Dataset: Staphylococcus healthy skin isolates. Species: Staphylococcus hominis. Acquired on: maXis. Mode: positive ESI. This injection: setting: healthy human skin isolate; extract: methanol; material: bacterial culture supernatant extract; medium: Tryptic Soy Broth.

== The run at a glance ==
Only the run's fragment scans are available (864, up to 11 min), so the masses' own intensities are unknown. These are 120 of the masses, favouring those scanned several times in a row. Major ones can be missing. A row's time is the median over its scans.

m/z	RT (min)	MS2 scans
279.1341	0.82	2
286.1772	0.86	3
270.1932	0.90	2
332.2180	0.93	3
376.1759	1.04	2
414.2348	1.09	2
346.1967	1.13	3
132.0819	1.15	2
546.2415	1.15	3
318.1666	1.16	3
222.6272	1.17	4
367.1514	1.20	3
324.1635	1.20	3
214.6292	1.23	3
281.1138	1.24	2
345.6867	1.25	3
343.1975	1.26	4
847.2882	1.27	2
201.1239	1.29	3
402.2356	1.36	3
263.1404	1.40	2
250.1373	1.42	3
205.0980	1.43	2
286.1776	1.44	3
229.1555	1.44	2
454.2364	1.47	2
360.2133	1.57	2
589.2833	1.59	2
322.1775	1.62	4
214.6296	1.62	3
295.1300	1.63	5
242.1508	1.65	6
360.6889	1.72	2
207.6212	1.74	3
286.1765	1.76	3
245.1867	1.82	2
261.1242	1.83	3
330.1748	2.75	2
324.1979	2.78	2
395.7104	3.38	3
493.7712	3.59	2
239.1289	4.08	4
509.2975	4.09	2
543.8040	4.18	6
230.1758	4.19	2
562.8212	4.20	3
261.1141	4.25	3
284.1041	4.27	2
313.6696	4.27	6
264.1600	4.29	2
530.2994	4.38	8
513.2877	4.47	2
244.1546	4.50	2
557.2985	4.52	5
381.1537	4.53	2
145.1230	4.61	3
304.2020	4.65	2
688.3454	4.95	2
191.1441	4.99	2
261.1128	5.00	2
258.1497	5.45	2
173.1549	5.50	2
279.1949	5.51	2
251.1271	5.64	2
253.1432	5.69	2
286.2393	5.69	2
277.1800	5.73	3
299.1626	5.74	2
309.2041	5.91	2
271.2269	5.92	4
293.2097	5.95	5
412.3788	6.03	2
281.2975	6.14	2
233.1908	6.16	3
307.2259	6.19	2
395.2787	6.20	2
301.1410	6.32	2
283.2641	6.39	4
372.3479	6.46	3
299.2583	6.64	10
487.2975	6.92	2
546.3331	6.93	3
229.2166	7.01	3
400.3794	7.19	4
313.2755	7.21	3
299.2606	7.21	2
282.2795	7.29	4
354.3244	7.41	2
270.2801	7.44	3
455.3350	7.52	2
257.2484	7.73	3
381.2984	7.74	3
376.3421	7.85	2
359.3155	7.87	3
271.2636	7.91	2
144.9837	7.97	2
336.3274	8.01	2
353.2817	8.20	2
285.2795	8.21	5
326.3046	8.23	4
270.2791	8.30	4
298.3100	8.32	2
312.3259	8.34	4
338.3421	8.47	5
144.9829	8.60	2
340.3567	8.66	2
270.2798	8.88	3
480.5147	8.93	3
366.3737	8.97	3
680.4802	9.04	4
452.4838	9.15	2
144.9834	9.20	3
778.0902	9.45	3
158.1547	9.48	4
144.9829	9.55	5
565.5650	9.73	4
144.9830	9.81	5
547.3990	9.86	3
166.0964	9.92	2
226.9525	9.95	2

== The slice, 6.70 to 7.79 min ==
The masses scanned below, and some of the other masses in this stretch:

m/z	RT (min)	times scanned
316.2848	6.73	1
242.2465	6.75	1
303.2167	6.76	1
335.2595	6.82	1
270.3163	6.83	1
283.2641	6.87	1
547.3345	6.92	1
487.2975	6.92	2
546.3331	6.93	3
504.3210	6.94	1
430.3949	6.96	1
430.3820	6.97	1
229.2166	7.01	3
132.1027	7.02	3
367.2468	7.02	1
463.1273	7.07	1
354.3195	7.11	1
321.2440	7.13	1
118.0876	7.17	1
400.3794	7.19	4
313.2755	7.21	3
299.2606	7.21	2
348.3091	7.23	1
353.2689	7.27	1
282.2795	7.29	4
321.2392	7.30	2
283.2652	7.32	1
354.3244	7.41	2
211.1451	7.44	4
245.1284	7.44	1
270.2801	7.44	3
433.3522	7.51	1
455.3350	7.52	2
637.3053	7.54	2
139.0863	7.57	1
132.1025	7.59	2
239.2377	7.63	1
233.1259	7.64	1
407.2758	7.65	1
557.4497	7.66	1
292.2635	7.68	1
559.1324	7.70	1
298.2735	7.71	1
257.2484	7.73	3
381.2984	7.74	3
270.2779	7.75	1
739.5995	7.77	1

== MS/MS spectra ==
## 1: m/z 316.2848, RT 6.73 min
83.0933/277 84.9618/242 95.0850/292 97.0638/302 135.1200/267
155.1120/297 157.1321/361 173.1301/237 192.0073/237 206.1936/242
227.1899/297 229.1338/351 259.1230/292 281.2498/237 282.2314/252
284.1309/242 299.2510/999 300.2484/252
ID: Mass differences fit H2O + NH3 to 281.2498.

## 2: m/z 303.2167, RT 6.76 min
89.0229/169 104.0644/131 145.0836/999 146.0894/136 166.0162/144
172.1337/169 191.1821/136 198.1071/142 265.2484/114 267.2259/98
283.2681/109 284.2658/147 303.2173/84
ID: Best ion formula, uncertain: C16H31O5+. A better scan would help confirm this. Some main peaks are unassigned, so the spectrum may be mixed.

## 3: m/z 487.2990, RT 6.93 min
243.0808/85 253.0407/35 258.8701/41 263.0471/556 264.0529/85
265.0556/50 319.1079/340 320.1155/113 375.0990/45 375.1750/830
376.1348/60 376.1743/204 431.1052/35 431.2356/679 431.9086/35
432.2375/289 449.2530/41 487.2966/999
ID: Tentatively CC(C)(C)c1cc2c(c(C(C)(C)C)c1)OP(=O)(O)Oc1c(cc(C(C)(C)C)cc1C(C)(C)C)C2 (C29H43O4P, [M+H]+). Confidence 0.55. Class: Organic phosphoric acids and derivatives.
Assigned peaks:
  487.2966 precursor
  431.2356 C25H36O4P+ loss of C4H8
  375.1750 C21H28O4P+ loss of C8H16
  319.1079 C17H20O4P+ loss of C12H24
  243.0808 C18H11O+
Chance of each structure for C29H43O4P [M+H]+:
  CC(C)(C)c1cc2c(c(C(C)(C)C)c1)OP(=O)(O)Oc1c(cc(C(C)(C)C)cc1C(C)(C)C)C2 (55%)
  COP1(=O)Oc2c(cc(C(C)(C)C)cc2C(C)(C)C)-c2cc(C(C)(C)C)cc(C(C)(C)C)c2O1 (3%)
  CC(C)(C)c1cc(C(C)(C)C)c2cc1Cc1cc(c(C(C)(C)C)cc1C(C)(C)C)OP(=O)(O)O2 (3%)
  none of these (39%)

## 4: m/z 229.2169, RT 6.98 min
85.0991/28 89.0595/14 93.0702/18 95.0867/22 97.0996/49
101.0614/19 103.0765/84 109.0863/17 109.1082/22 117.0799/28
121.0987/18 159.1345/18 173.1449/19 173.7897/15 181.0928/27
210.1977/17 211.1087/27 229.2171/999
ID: Best ion formula, uncertain: C14H29O2+.

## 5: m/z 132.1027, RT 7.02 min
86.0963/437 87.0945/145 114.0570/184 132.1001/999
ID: Likely formula C6H13NO2 ([M+H]+, ion C6H14NO2+). Confidence 0.83.
Assigned peaks:
  132.1001 precursor
  86.0963 C5H12N+ loss of CH2O2
Chance of each structure for C6H13NO2 [M+H]+:
  Leucine, CC(C)CC(N)C(=O)O (23%)
  Isoleucine, CCC(C)C(N)C(=O)O (4%)
  none of these (73%)

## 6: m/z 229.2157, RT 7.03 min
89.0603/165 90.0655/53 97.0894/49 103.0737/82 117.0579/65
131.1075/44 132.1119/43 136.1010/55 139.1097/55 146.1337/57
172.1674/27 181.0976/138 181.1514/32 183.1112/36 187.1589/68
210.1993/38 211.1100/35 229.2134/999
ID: Likely formula C14H28O2 ([M+H]+, ion C14H29O2+).

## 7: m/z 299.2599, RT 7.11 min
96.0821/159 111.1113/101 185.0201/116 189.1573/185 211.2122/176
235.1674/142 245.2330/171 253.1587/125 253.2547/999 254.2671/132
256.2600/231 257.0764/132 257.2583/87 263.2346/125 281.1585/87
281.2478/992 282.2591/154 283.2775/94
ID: Likely formula C18H34O3 ([M+H]+, ion C18H35O3+). Confidence 0.76.
Assigned peaks:
  281.2478 C18H33O2+ loss of H2O
  263.2346 C18H31O+ loss of 2 H2O
  253.2547 C17H33O+ loss of CH2O2
Chance of each structure for C18H34O3 [M+H]+:
  FA 18:1+1O, CCCCCCCCC1OC1CCCCCCCC(=O)O (16%)
  none of these (84%)

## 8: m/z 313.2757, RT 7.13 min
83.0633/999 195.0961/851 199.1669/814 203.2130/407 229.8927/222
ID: Best ion formula, uncertain: C19H37O3+. A better scan would help confirm this.

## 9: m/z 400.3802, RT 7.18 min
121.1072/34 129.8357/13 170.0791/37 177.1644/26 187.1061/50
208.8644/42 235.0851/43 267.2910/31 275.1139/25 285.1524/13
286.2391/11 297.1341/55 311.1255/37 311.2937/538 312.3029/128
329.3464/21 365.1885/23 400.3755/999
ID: The ion is C24H50NO3+. A better scan would help confirm this. Confidence 0.97.
Assigned peaks:
  400.3755 precursor
  311.2937 C20H39O2+ loss of C4H11NO
  177.1644 C13H21+
Chance of each structure for C24H50NO3 [M]+:
  2-hydroxyethyl-dimethyl-(2-octadecanoyloxyethyl)azanium, CCCCCCCCCCCCCCCCCC(=O)OCC[N+](C)(C)CCO (42%)
  none of these (58%)

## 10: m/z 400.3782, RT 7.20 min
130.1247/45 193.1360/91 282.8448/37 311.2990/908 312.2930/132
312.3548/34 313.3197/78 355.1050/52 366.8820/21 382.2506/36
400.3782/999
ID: The ion is C24H50NO3+. A better scan would help confirm this.

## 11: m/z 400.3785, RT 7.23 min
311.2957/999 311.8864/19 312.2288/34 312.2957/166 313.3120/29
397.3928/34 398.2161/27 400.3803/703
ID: Best ion formula, uncertain: C24H50NO3+. Confidence 0.78.
Assigned peaks:
  400.3803 precursor
  311.2957 C20H39O2+ loss of C4H11NO

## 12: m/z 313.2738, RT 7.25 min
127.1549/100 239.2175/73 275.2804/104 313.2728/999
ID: The ion is C19H37O3+. A better scan would help confirm this.

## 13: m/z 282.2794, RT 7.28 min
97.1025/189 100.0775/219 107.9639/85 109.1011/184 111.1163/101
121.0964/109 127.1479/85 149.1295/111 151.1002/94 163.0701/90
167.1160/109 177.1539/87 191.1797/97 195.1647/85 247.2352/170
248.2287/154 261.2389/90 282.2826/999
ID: Small ions: 127.1479 C9H19+, 111.1163 C8H15+, 97.1025 C7H13+.

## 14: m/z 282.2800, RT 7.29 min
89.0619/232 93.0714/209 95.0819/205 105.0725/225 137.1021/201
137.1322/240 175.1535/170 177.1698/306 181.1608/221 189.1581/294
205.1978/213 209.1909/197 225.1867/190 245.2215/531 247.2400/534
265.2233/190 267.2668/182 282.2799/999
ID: The ion is C18H36NO+. A better scan would help confirm this. Some main peaks are unassigned, so the spectrum may be mixed.

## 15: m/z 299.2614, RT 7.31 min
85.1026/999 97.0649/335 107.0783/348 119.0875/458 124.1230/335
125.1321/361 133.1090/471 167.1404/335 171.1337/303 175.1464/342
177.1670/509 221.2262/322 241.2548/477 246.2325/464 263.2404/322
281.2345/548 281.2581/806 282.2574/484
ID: Mass differences fit 2 H2O to 263.2404. Small ions: 85.1026 C6H13+.

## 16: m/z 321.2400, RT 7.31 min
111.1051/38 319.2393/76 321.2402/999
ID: Best ion formula, uncertain: C18H34NaO3+. Another ion of the same compound would help confirm this.

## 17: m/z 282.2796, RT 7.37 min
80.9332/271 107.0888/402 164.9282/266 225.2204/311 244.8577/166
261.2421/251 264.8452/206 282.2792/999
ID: Best ion formula, uncertain: C18H36NO+. A better scan would help confirm this.

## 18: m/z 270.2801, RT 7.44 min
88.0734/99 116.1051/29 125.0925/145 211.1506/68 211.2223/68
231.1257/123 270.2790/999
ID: Best ion formula, uncertain: C17H36NO+. A better scan would help confirm this.

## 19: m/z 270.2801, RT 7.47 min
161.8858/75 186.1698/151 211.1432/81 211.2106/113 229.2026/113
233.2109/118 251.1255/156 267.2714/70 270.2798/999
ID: Best ion formula, uncertain: C17H36NO+. A better scan would help confirm this.

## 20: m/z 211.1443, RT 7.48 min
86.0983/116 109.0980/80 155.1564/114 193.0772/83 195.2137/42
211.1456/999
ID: The ion is C11H19N2O2+. A better scan would help confirm this.

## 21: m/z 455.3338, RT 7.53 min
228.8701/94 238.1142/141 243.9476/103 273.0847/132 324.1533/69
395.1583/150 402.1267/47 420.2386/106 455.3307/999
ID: Best ion formula, uncertain: C24H48NaO6+. Another ion of the same compound would help confirm this.

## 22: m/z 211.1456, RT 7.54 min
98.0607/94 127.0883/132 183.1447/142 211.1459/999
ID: The ion is C11H19N2O2+. A better scan would help confirm this.

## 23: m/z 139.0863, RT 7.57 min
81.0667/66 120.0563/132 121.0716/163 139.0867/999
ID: Best ion formula, uncertain: C7H11N2O+.

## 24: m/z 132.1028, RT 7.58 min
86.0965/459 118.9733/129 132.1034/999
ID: Likely formula C6H13NO2 ([M+H]+, ion C6H14NO2+). Confidence 0.82. Class: Carboxylic acids and derivatives. A better scan would help confirm this.
Assigned peaks:
  132.1034 precursor
  86.0965 C5H12N+ loss of CH2O2
Chance of each structure for C6H13NO2 [M+H]+:
  Leucine, CC(C)CC(N)C(=O)O (45%)
  Isoleucine, CCC(C)C(N)C(=O)O (7%)
  none of these (48%)

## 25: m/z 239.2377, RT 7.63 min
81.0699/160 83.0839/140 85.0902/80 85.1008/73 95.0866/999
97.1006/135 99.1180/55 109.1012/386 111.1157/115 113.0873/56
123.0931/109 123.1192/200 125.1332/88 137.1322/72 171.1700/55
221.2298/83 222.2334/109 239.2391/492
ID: The ion is C16H31O+. Confidence 1.00. Class: Fatty Acyls.
Assigned peaks:
  239.2391 precursor
  137.1322 C10H17+ loss of C6H14O
  125.1332 C9H17+ loss of C7H14O
  111.1157 C8H15+ loss of C8H16O
  109.1012 C8H13+ loss of C8H18O
  99.1180 C7H15+ loss of C9H16O
  97.1006 C7H13+ loss of C9H18O
  95.0866 C7H11+ loss of C9H20O
  85.1008 C6H13+ loss of C10H18O
  83.0839 C6H11+ loss of C10H20O
  81.0699 C6H9+ loss of C10H22O

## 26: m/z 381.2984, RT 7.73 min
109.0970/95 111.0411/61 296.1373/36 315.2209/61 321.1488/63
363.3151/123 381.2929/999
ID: The ion is C21H42NaO4+. Another ion of the same compound would help confirm this.

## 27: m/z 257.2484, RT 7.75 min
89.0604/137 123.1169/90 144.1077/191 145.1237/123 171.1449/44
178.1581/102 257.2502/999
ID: Best ion formula, uncertain: C16H33O2+. A better scan would help confirm this. Confidence 0.86.
Assigned peaks:
  257.2502 precursor
  145.1237 C8H17O2+ loss of C8H16
  123.1169 C9H15+

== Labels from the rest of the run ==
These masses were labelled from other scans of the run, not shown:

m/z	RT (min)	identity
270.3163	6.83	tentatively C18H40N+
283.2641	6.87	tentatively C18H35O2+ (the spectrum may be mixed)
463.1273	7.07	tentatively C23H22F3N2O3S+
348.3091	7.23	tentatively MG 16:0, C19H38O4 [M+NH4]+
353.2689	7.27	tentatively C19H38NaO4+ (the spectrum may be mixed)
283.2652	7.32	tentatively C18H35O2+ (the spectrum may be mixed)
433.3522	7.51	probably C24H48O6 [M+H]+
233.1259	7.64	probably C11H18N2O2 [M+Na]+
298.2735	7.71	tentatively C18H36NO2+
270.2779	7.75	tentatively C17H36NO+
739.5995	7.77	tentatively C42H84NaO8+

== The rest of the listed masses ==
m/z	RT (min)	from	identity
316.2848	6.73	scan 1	not assigned
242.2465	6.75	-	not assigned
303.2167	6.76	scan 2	tentatively C16H31O5+ (the spectrum may be mixed)
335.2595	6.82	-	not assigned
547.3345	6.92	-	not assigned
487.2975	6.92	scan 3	tentatively CC(C)(C)c1cc2c(c(C(C)(C)C)c1)OP(=O)(O)Oc1c(cc(C(C)(C)C)cc1C(C)(C)C)C2, C29H43O4P [M+H]+, usually a lab contaminant
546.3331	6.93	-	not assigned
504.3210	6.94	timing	probably [M+NH4]+ of the molecule that gives 487.2975 (C29H43O4P), usually a lab contaminant
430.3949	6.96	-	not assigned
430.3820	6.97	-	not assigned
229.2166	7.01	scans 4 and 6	probably C14H28O2 [M+H]+
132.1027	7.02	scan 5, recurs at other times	probably C6H13NO2 [M+H]+ (perhaps background, or a peak's tail)
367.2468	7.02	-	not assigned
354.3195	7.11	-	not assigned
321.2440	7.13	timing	probably [M+Na]+ of the molecule that gives 299.2606 (C18H34O3)
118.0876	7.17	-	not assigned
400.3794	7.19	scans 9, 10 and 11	probably C24H50NO3+
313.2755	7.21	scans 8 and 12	tentatively C19H37O3+
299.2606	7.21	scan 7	probably C18H34O3 [M+H]+
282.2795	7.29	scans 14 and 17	probably C18H36NO+ (the spectrum may be mixed)
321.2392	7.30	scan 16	tentatively C18H34NaO3+
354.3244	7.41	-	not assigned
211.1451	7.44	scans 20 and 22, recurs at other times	probably C11H19N2O2+ (perhaps background, or a peak's tail)
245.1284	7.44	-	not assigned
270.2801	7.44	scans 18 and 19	tentatively C17H36NO+
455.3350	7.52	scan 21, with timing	probably [M+Na]+ of the molecule that gives 433.3522 (C24H48O6)
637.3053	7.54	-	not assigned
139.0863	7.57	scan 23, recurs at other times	tentatively C7H11N2O+ (perhaps background, or a peak's tail)
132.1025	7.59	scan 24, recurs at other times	probably C6H13NO2 [M+H]+ (perhaps background, or a peak's tail)
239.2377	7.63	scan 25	C16H31O+
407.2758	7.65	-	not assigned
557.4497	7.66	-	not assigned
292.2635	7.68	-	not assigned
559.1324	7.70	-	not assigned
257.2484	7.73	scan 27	tentatively C16H33O2+
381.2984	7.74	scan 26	probably C21H42NaO4+

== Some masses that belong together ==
- At 6.92 min, 2 masses probably come from one molecule, tentatively CC(C)(C)c1cc2c(c(C(C)(C)C)c1)OP(=O)(O)Oc1c(cc(C(C)(C)C)cc1C(C)(C)C)C2 (C29H43O4P), usually a lab contaminant: 487.2975 [M+H]+ and 504.3210 [M+NH4]+.
- At 7.21 min, 2 masses probably come from one molecule, C18H34O3: 299.2606 [M+H]+ and 321.2440 [M+Na]+.
- At 7.51 min, 2 masses probably come from one molecule, C24H48O6: 433.3522 [M+H]+ and 455.3350 [M+Na]+.